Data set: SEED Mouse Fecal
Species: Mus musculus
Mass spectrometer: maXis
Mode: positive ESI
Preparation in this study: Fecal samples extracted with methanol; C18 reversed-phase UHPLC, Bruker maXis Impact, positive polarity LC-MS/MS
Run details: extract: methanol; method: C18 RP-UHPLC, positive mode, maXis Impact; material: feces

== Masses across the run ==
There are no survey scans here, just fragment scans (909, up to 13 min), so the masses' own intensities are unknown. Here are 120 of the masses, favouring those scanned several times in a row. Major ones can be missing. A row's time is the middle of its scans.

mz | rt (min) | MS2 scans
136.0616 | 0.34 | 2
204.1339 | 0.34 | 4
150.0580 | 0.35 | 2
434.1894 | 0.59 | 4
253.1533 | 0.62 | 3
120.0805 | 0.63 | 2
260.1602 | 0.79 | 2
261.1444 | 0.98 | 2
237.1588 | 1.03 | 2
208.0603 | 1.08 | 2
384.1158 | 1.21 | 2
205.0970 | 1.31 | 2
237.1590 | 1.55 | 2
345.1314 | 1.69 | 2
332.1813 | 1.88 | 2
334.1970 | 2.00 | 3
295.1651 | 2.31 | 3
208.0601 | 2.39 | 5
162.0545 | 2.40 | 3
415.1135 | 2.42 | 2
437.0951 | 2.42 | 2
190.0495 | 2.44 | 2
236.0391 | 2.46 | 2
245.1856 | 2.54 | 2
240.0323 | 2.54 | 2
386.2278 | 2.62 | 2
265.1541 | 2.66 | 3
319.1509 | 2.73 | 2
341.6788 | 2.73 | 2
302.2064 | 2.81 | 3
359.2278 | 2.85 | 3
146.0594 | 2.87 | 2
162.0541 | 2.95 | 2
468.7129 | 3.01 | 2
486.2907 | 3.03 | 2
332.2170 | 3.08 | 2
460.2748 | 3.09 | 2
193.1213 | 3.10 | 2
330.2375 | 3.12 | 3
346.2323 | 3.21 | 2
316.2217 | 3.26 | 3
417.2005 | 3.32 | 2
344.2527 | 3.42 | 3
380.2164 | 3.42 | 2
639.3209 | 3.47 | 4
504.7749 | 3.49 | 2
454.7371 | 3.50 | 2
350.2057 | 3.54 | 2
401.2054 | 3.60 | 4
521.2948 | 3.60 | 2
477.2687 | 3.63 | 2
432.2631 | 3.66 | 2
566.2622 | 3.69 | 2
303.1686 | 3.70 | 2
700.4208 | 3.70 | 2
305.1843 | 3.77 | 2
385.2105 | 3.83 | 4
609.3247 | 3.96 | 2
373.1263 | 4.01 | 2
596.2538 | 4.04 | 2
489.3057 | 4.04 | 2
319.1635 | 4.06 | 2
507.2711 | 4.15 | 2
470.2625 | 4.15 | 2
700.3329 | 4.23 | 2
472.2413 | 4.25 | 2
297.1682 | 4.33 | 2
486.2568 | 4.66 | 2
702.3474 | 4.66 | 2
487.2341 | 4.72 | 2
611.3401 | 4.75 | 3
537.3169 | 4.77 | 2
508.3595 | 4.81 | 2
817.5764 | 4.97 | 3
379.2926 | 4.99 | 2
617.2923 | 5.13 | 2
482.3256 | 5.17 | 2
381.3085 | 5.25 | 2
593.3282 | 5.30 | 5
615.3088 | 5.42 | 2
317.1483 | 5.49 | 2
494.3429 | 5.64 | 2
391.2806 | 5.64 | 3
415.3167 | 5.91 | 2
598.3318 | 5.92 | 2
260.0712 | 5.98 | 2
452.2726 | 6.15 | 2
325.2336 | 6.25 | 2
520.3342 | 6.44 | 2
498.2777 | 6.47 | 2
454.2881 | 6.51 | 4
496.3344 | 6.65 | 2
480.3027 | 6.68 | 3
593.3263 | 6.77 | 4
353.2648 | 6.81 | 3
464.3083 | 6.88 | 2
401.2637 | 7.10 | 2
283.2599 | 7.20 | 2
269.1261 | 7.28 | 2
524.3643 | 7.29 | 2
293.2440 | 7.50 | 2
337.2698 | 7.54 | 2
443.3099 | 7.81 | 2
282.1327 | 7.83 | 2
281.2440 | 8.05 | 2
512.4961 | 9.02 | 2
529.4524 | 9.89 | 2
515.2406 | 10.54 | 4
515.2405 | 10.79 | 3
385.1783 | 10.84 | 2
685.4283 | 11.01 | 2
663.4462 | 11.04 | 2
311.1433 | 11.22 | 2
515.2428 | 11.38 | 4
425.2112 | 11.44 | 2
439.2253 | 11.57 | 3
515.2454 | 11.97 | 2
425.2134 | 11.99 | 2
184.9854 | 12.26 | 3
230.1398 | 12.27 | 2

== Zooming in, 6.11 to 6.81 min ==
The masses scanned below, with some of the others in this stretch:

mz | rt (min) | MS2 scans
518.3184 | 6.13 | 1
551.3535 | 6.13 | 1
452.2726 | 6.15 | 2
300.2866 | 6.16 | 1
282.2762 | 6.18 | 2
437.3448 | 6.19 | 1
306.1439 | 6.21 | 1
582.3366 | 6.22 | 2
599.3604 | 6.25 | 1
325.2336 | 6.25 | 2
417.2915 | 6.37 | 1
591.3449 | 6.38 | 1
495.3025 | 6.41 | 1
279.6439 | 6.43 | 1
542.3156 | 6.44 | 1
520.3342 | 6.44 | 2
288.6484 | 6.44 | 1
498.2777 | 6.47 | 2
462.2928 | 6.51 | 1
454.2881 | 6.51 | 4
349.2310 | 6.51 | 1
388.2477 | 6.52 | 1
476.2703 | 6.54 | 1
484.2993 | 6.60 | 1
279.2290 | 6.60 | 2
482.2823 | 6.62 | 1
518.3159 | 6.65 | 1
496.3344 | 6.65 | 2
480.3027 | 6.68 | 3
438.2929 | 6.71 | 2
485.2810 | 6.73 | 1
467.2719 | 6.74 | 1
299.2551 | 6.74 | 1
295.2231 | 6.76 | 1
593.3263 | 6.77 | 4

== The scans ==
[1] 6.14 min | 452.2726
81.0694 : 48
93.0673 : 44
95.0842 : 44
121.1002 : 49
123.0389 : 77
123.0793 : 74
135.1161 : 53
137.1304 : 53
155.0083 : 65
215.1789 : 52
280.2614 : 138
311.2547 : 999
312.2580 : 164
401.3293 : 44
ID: [M+H]+ of LPE 16:1, C21H42NO7P (rule-based lipid annotation).
Annotated peaks: 311.2547 C19H35O3+; 280.2614 C18H34NO+; 215.1789 C16H23+; 155.0083 C3H8O5P+; 137.1304 C10H17+; 135.1161 C10H15+; 123.0793 C8H11O+; 121.1002 C9H13+; 95.0842 C7H11+; 81.0694 C6H9+

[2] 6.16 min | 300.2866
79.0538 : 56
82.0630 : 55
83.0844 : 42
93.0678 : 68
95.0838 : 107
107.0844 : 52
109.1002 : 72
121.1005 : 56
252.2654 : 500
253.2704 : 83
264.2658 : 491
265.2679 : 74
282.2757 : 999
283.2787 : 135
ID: Level 3: related to SPB 17:1;O2, with +CH2 (+14.0157 Da). Likely C18H37NO2, observed as [M+H]+. Treat the relationship as a lead only.
Annotated peaks: 282.2757 C18H36NO+ (loss of H2O); 264.2658 C18H34N+ (loss of 2 H2O); 252.2654 C17H34N+ (loss of CH4O2); 121.1005 C9H13+; 109.1002 C8H13+; 107.0844 C8H11+; 95.0838 C7H11+; 93.0678 C7H9+; 83.0844 C6H11+; 82.0630 C5H8N+; 79.0538 C6H7+

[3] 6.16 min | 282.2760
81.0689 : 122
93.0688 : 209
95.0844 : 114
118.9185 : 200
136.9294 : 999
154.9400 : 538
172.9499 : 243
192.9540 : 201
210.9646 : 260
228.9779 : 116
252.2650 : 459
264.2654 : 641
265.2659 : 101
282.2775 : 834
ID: Ion formula C18H36NO+; adduct and structure open. This scan alone may not settle the call. Much of the strong signal is not assigned to this ion.

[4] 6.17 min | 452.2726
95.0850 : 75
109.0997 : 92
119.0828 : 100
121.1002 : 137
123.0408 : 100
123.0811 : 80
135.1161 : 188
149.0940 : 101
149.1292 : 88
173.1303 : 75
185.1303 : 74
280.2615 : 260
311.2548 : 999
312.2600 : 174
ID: Lipid: LPE 16:1 (C21H42NO7P, [M+H]+).
Annotated peaks: 311.2548 C19H35O3+; 280.2615 C18H34NO+; 185.1303 C14H17+; 173.1303 C13H17+; 149.0940 C10H13O+; 135.1161 C10H15+; 123.0811 C8H11O+; 121.1002 C9H13+; 109.0997 C8H13+; 95.0850 C7H11+

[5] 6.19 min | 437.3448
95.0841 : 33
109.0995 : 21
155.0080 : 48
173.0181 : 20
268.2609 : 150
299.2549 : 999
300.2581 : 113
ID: Likely the lipid FA 18:2 amide of arginine (C24H44N4O3, [M+H]+).
Annotated peaks: 299.2549 C18H35O3+; 268.2609 C17H34NO+

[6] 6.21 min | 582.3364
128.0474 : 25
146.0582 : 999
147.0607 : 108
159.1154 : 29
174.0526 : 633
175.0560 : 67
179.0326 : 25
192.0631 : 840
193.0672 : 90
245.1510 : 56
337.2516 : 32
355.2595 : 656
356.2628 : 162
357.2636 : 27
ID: Ion formula probably C34H48NO7+. Another ion of the same compound would help confirm this.
Annotated peaks: 355.2595 C24H35O2+; 245.1510 C16H21O2+; 192.0631 C10H10NO3+; 174.0526 C10H8NO2+; 146.0582 C9H8NO+

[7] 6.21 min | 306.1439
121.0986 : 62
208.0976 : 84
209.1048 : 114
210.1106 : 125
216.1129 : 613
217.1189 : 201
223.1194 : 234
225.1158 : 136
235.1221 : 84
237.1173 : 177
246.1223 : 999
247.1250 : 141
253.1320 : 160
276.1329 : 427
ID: Neutral losses: CH2O to 276.1329, C2H4O2 to 246.1223. Formula candidates: C15H20N3O4+ 0.55. If right, neutral C15H19N3O4, [M+H]+. Under C15H20N3O4+: peaks explained: 276.1329 C14H18N3O3+, 246.1223 C13H16N3O2+, 216.1129 C12H14N3O+, 210.1106 C11H16NO3+, 209.1048 C14H13N2+, 121.0986 C9H13+.

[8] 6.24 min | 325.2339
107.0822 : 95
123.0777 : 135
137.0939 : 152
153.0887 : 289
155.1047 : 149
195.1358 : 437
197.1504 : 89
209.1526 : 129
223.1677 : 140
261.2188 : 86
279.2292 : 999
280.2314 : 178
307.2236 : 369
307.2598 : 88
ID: Ion formula probably C19H33O4+.
Annotated peaks: 307.2236 C19H31O3+ (loss of H2O); 279.2292 C18H31O2+ (loss of CH2O2); 261.2188 C18H29O+ (loss of CH2O2 + H2O); 223.1677 C14H23O2+; 209.1526 C13H21O2+; 197.1504 C12H21O2+; 195.1358 C12H19O2+; 155.1047 C9H15O2+; 153.0887 C9H13O2+; 137.0939 C9H13O+

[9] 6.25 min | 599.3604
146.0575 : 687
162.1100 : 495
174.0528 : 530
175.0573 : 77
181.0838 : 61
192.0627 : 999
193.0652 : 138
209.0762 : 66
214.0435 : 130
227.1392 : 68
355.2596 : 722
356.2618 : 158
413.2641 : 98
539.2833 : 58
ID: Ion formula probably C34H51N2O7+.
Chance of each structure for C34H47NO7 [M+NH4]+: CC(CCC(=O)O)C1CCC2C3C(O)CC4CC(OC(=O)CC5C(=O)Nc6ccccc65)CCC4(C)C3CC(O)C12C (in silico) 0.21; not listed 0.79
Annotated peaks: 209.0762 C6H13N2O6+; 192.0627 C10H10NO3+; 181.0838 C10H13O3+; 174.0528 C10H8NO2+; 162.1100 C7H16NO3+; 146.0575 C9H8NO+

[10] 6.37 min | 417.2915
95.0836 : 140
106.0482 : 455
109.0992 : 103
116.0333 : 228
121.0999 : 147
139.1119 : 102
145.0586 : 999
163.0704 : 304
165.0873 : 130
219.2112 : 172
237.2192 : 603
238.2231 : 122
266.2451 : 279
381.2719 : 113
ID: Likely formula C21H40N2O6 ([M+H]+, ion C21H41N2O6+).
Chance of each structure for C21H40N2O6 [M+H]+: CCCCCCCCCCCCCC(O)CC(=O)NCC(=O)NC(CO)C(=O)O (in silico) 0.17; CC(C)CCCCCCCCCCC(O)CC(=O)NCC(=O)NC(CO)C(=O)O (in silico) 0.05; not listed 0.78
Annotated peaks: 381.2719 C21H37N2O4+ (loss of 2 H2O); 266.2451 C17H32NO+; 237.2192 C16H29O+; 219.2112 C16H27+; 165.0873 C5H13N2O4+; 163.0704 C5H11N2O4+; 145.0586 C5H9N2O3+; 139.1119 C9H15O+; 121.0999 C9H13+; 116.0333 C4H6NO3+; 109.0992 C8H13+; 106.0482 C3H8NO3+; 95.0836 C7H11+

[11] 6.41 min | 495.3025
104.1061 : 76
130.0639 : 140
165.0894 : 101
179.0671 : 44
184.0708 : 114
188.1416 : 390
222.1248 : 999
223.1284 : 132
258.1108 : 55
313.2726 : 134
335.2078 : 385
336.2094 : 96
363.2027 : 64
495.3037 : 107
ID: Ion formula probably C29H40N3O4+. The selected precursor is its M+1 isotope peak.

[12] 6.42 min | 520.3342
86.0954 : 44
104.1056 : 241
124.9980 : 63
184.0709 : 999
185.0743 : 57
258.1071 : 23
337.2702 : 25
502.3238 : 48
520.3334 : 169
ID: Level 3: LPC 18:2 | C26H50NO7P | [M+H]+.
Annotated peaks: 520.3334 precursor; 502.3238 C26H49NO6P+ (loss of H2O); 184.0709 C5H15NO4P+; 124.9980 C2H6O4P+; 104.1056 C5H14NO+; 86.0954 C5H12N+

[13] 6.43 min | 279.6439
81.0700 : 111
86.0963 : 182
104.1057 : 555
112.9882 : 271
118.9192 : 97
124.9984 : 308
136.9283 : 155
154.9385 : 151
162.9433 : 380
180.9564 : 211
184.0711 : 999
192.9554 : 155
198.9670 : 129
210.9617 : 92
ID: Not annotated.

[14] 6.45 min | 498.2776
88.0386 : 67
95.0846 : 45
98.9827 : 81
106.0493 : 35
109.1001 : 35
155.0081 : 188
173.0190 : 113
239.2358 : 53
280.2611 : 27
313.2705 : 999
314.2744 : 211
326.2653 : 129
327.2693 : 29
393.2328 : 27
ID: Likely the lipid LPS 16:0 (C22H44NO9P, [M+H]+).
Annotated peaks: 326.2653 C19H36NO3+; 313.2705 C19H37O3+; 239.2358 C16H31O+; 173.0190 C3H10O6P+; 155.0081 C3H8O5P+; 98.9827 H4O4P+; 95.0846 C7H11+; 88.0386 C3H6NO2+

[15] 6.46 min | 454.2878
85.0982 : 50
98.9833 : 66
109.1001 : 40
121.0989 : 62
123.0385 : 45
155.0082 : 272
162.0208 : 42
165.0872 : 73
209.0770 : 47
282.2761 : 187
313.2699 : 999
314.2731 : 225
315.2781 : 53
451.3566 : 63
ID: Likely the lipid LPE 16:0 (C21H44NO7P, [M+H]+).
Annotated peaks: 313.2699 C19H37O3+; 282.2761 C18H36NO+; 155.0082 C3H8O5P+; 121.0989 C9H13+; 109.1001 C8H13+; 98.9833 H4O4P+

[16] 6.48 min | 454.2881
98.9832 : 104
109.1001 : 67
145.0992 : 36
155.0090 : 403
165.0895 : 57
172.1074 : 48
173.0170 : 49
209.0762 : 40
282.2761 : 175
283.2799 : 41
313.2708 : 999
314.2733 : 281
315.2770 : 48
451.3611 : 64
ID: Fragments are those of a lysophosphatidylethanolamine. Mass fits LPE 16:0, C21H44NO7P, as [M+H]+.
Annotated peaks: 313.2708 C19H37O3+; 282.2761 C18H36NO+; 165.0895 C10H13O2+; 155.0090 C3H8O5P+; 109.1001 C8H13+; 98.9832 H4O4P+

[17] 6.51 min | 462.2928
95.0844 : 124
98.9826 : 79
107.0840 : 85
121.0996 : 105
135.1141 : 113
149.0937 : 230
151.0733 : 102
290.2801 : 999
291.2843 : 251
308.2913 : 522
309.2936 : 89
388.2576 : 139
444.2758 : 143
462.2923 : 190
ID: Likely the lipid LPE O-18:3 (C23H44NO6P, [M+H]+).
Annotated peaks: 462.2923 precursor; 388.2576 C20H39NO4P+ (loss of C3H6O2); 308.2913 C20H38NO+; 290.2801 C20H36N+; 151.0733 C9H11O2+; 149.0937 C10H13O+; 135.1141 C10H15+; 121.0996 C9H13+; 107.0840 C8H11+; 98.9826 H4O4P+; 95.0844 C7H11+

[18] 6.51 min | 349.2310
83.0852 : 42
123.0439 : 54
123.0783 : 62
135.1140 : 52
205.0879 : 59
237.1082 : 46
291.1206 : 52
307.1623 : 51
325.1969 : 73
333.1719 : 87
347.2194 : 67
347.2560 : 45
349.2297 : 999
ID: Ion formula C19H34NaO4+; adduct and structure open. Another ion of the same compound would help confirm this.

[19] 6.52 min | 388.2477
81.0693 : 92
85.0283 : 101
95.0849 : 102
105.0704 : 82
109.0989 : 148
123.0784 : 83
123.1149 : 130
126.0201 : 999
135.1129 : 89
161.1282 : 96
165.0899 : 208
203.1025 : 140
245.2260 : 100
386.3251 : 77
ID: Likely the lipid FA 18:2 amide of taurine (C20H37NO4S, [M+H]+).
Annotated peaks: 165.0899 C10H13O2+; 126.0201 C2H8NO3S+; 123.1149 C9H15+; 123.0784 C8H11O+; 109.0989 C8H13+; 105.0704 C8H9+; 95.0849 C7H11+; 85.0283 C4H5O2+; 81.0693 C6H9+

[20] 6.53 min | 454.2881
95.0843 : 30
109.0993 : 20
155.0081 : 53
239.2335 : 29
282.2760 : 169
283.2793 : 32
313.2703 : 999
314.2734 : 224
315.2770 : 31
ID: lysophosphatidylethanolamine; LPE 16:0; C21H44NO7P; [M+H]+.
Annotated peaks: 313.2703 C19H37O3+; 282.2760 C18H36NO+; 155.0081 C3H8O5P+

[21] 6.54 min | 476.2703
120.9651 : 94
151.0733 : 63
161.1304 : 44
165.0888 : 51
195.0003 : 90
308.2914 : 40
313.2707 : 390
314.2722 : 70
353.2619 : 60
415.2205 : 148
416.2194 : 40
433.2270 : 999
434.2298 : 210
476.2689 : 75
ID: Elutes with scan 15, and the two masses fit one molecule, C21H44NO7P, as [M+H]+ there and [M+Na]+ here. A weak lead: LPE 16:0, C21H44NO7P, [M+Na]+.
Annotated peaks: 476.2689 precursor; 433.2270 C19H39NaO7P+ (loss of C2H5N); 416.2194 C18H36NNaO6P+ (loss of C3H8O); 415.2205 C19H37NaO6P+ (loss of C2H7NO); 353.2619 C19H38NaO4+; 313.2707 C19H37O3+

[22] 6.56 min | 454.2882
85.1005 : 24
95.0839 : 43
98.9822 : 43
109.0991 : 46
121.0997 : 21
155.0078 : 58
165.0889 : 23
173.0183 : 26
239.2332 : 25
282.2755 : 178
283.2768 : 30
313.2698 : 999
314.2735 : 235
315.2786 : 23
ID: Fragments are those of a lysophosphatidylethanolamine. Mass fits LPE 16:0, C21H44NO7P, as [M+H]+. Branching and the place of the chain on the backbone are not determined.
Annotated peaks: 313.2698 C19H37O3+; 282.2755 C18H36NO+; 155.0078 C3H8O5P+; 109.0991 C8H13+; 98.9822 H4O4P+; 95.0839 C7H11+

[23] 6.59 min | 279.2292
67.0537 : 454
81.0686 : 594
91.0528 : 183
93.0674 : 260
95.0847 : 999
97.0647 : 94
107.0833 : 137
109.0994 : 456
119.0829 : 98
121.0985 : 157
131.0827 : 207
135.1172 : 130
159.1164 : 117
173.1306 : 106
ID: Ion formula C18H31O2+; adduct and structure open.
Annotated peaks: 135.1172 C10H15+; 121.0985 C9H13+; 119.0829 C9H11+; 109.0994 C8H13+; 107.0833 C8H11+; 97.0647 C6H9O+; 95.0847 C7H11+; 93.0674 C7H9+; 91.0528 C7H7+; 81.0686 C6H9+; 67.0537 C5H7+

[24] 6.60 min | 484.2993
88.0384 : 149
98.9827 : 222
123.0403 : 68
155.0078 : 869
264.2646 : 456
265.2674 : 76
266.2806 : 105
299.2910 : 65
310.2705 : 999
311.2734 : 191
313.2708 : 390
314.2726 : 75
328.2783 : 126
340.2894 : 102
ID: Low-mass fragments fit 88.0384 C3H6NO2+.

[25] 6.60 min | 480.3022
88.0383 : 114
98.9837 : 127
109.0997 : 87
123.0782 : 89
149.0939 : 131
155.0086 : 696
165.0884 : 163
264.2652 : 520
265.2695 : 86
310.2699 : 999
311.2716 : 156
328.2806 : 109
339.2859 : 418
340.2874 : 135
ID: A weak lead: LPE 18:1, C23H46NO7P, [M+H]+. This scan alone may not settle the call.
Annotated peaks: 339.2859 C21H39O3+; 328.2806 C19H38NO3+; 310.2699 C19H36NO2+; 264.2652 C18H34N+; 165.0884 C10H13O2+; 155.0086 C3H8O5P+; 149.0939 C10H13O+; 123.0782 C8H11O+; 109.0997 C8H13+; 98.9837 H4O4P+; 88.0383 C3H6NO2+

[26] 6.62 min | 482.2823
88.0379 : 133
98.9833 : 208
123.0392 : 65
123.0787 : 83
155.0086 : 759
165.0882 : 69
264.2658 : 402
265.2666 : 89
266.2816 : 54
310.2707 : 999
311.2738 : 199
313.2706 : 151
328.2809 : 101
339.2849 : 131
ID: Low-mass fragments fit 88.0379 C3H6NO2+. Formula candidates: C24H40N3O7+ 0.12.

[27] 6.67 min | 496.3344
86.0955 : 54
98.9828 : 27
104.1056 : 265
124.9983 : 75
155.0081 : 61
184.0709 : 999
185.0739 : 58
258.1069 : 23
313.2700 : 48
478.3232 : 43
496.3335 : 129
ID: Lipid: LPC 16:0 (C24H50NO7P, [M+H]+). Branching and the place of the chain on the backbone are not determined.
Annotated peaks: 496.3335 precursor; 478.3232 C24H49NO6P+ (loss of H2O); 313.2700 C19H37O3+; 184.0709 C5H15NO4P+; 155.0081 C3H8O5P+; 124.9983 C2H6O4P+; 104.1056 C5H14NO+; 86.0955 C5H12N+

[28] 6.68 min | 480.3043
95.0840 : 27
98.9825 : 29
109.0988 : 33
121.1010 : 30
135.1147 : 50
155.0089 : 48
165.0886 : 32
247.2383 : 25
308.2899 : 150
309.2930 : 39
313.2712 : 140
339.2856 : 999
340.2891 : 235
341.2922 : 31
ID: [M+H]+ of LPE 18:1, C23H46NO7P (rule-based lipid annotation). The chain is known only by its carbons and double bonds.
Annotated peaks: 339.2856 C21H39O3+; 313.2712 C19H37O3+; 308.2899 C20H38NO+; 155.0089 C3H8O5P+; 135.1147 C10H15+

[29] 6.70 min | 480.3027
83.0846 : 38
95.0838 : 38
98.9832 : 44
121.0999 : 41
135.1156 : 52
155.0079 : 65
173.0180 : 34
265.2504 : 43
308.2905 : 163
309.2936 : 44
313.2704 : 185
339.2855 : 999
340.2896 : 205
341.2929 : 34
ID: Likely formula C23H46NO7P ([M+H]+, ion C23H47NO7P+). This scan alone may not settle the call.
Annotated peaks: 339.2855 C21H39O3+; 313.2704 C19H37O3+; 308.2905 C20H38NO+; 265.2504 C18H33O+; 155.0079 C3H8O5P+; 135.1156 C10H15+; 121.0999 C9H13+; 98.9832 H4O4P+

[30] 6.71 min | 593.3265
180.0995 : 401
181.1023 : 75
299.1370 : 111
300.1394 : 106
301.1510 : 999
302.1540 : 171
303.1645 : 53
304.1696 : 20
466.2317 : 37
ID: Likely formula C33H44N4O6 ([M+H]+, ion C33H45N4O6+).
Chance of each structure for C33H44N4O6 [M+H]+: Urobilinogen, CCC1=C(C)C(Cc2[nH]c(Cc3[nH]c(CC4NC(=O)C(C)=C4CC)c(C)c3CCC(=O)O)c(CCC(=O)O)c2C)NC1=O 0.45; not listed 0.55
Annotated peaks: 303.1645 C12H23N4O5+; 299.1370 C17H19N2O3+

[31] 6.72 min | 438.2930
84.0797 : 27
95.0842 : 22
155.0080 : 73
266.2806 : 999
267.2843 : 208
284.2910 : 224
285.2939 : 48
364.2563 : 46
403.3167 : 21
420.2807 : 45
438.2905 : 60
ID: Likely formula C21H44NO6P ([M+H]+, ion C21H45NO6P+).
Annotated peaks: 438.2905 precursor; 420.2807 C21H43NO5P+ (loss of H2O); 364.2563 C18H39NO4P+ (loss of C3H6O2); 284.2910 C18H38NO+; 266.2806 C18H36N+; 155.0080 C3H8O5P+

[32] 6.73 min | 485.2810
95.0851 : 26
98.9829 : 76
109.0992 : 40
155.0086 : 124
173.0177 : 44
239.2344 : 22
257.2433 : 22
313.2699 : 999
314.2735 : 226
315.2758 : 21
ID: Likely the lipid LPG 16:0 (C22H45O9P, [M+H]+).
Annotated peaks: 313.2699 C19H37O3+; 155.0086 C3H8O5P+; 109.0992 C8H13+; 98.9829 H4O4P+

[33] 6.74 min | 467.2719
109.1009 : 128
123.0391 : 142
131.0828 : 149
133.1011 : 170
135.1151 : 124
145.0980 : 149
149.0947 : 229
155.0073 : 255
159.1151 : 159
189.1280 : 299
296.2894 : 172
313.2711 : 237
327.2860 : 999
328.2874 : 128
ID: Ion formula probably C22H44O8P+. This scan alone may not settle the call.
Annotated peaks: 327.2860 C20H39O3+; 313.2711 C19H37O3+; 189.1280 C13H17O+; 159.1151 C12H15+; 149.0947 C10H13O+; 135.1151 C10H15+; 133.1011 C10H13+; 131.0828 C10H11+; 109.1009 C8H13+

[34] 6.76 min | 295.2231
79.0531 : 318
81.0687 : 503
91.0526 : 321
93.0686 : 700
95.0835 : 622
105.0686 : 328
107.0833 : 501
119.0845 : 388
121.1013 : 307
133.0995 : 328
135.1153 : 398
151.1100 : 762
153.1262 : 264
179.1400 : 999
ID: Likely formula C18H30O3 ([M+H]+, ion C18H31O3+).
Annotated peaks: 179.1400 C12H19O+; 153.1262 C10H17O+; 151.1100 C10H15O+; 135.1153 C10H15+; 133.0995 C10H13+; 121.1013 C9H13+; 119.0845 C9H11+; 107.0833 C8H11+; 105.0686 C8H9+; 95.0835 C7H11+; 93.0686 C7H9+; 91.0526 C7H7+; 81.0687 C6H9+; 79.0531 C6H7+

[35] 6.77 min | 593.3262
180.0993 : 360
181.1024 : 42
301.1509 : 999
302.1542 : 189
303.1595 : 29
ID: Ion formula C33H45N4O6+; adduct and structure open. Likely class: Tetrapyrroles and derivatives.

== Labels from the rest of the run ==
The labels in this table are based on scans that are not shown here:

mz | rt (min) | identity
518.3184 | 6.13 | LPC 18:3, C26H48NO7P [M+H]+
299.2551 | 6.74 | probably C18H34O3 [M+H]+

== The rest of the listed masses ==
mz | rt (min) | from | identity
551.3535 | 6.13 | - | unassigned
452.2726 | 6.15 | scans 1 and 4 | LPE 16:1, C21H42NO7P [M+H]+
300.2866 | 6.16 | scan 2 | probably C18H37NO2 [M+H]+
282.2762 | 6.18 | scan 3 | probably C18H36NO+ (the spectrum may be mixed)
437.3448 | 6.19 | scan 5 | likely FA 18:2 amide of arginine, C24H44N4O3 [M+H]+
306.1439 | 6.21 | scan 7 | unassigned
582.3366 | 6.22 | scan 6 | tentatively C34H48NO7+
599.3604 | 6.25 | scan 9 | tentatively C34H51N2O7+
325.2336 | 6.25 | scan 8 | tentatively C19H33O4+
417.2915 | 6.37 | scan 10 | probably C21H40N2O6 [M+H]+
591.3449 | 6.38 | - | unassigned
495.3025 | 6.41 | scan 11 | perhaps an isotope peak of C29H40N3O4+
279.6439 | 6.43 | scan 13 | unassigned
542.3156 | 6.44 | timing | probably [M+Na]+ of the molecule that gives 520.3342 (LPC 18:2)
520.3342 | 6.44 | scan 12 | LPC 18:2, C26H50NO7P [M+H]+
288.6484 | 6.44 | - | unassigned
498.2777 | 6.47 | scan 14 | likely LPS 16:0, C22H44NO9P [M+H]+
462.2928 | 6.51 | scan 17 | likely LPE O-18:3, C23H44NO6P [M+H]+
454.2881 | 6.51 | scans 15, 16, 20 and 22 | likely LPE 16:0, C21H44NO7P [M+H]+
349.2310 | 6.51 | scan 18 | probably C19H34NaO4+
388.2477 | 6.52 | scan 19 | likely FA 18:2 amide of taurine, C20H37NO4S [M+H]+
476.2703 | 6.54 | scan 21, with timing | probably [M+Na]+ of the molecule that gives 454.2881 (likely LPE 16:0)
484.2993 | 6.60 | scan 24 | unassigned
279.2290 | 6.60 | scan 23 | C18H31O2+
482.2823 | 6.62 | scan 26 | unassigned
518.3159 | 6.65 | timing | probably [M+Na]+ of the molecule that gives 496.3344 (LPC 16:0)
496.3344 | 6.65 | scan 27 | LPC 16:0, C24H50NO7P [M+H]+
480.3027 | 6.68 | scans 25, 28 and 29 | LPE 18:1, C23H46NO7P [M+H]+
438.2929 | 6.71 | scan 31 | probably C21H44NO6P [M+H]+
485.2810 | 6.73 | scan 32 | likely LPG 16:0, C22H45O9P [M+H]+
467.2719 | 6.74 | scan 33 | tentatively C22H44O8P+
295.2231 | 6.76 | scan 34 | probably C18H30O3 [M+H]+
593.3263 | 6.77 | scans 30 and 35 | probably C33H44N4O6 [M+H]+

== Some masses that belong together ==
- At 6.44 min, 2 masses probably come from one molecule, LPC 18:2 (C26H50NO7P): 520.3342 [M+H]+ and 542.3156 [M+Na]+.
- At 6.51 min, 2 masses probably come from one molecule, likely LPE 16:0 (C21H44NO7P): 454.2881 [M+H]+ and 476.2703 [M+Na]+.
- At 6.65 min, 2 masses probably come from one molecule, LPC 16:0 (C24H50NO7P): 496.3344 [M+H]+ and 518.3159 [M+Na]+.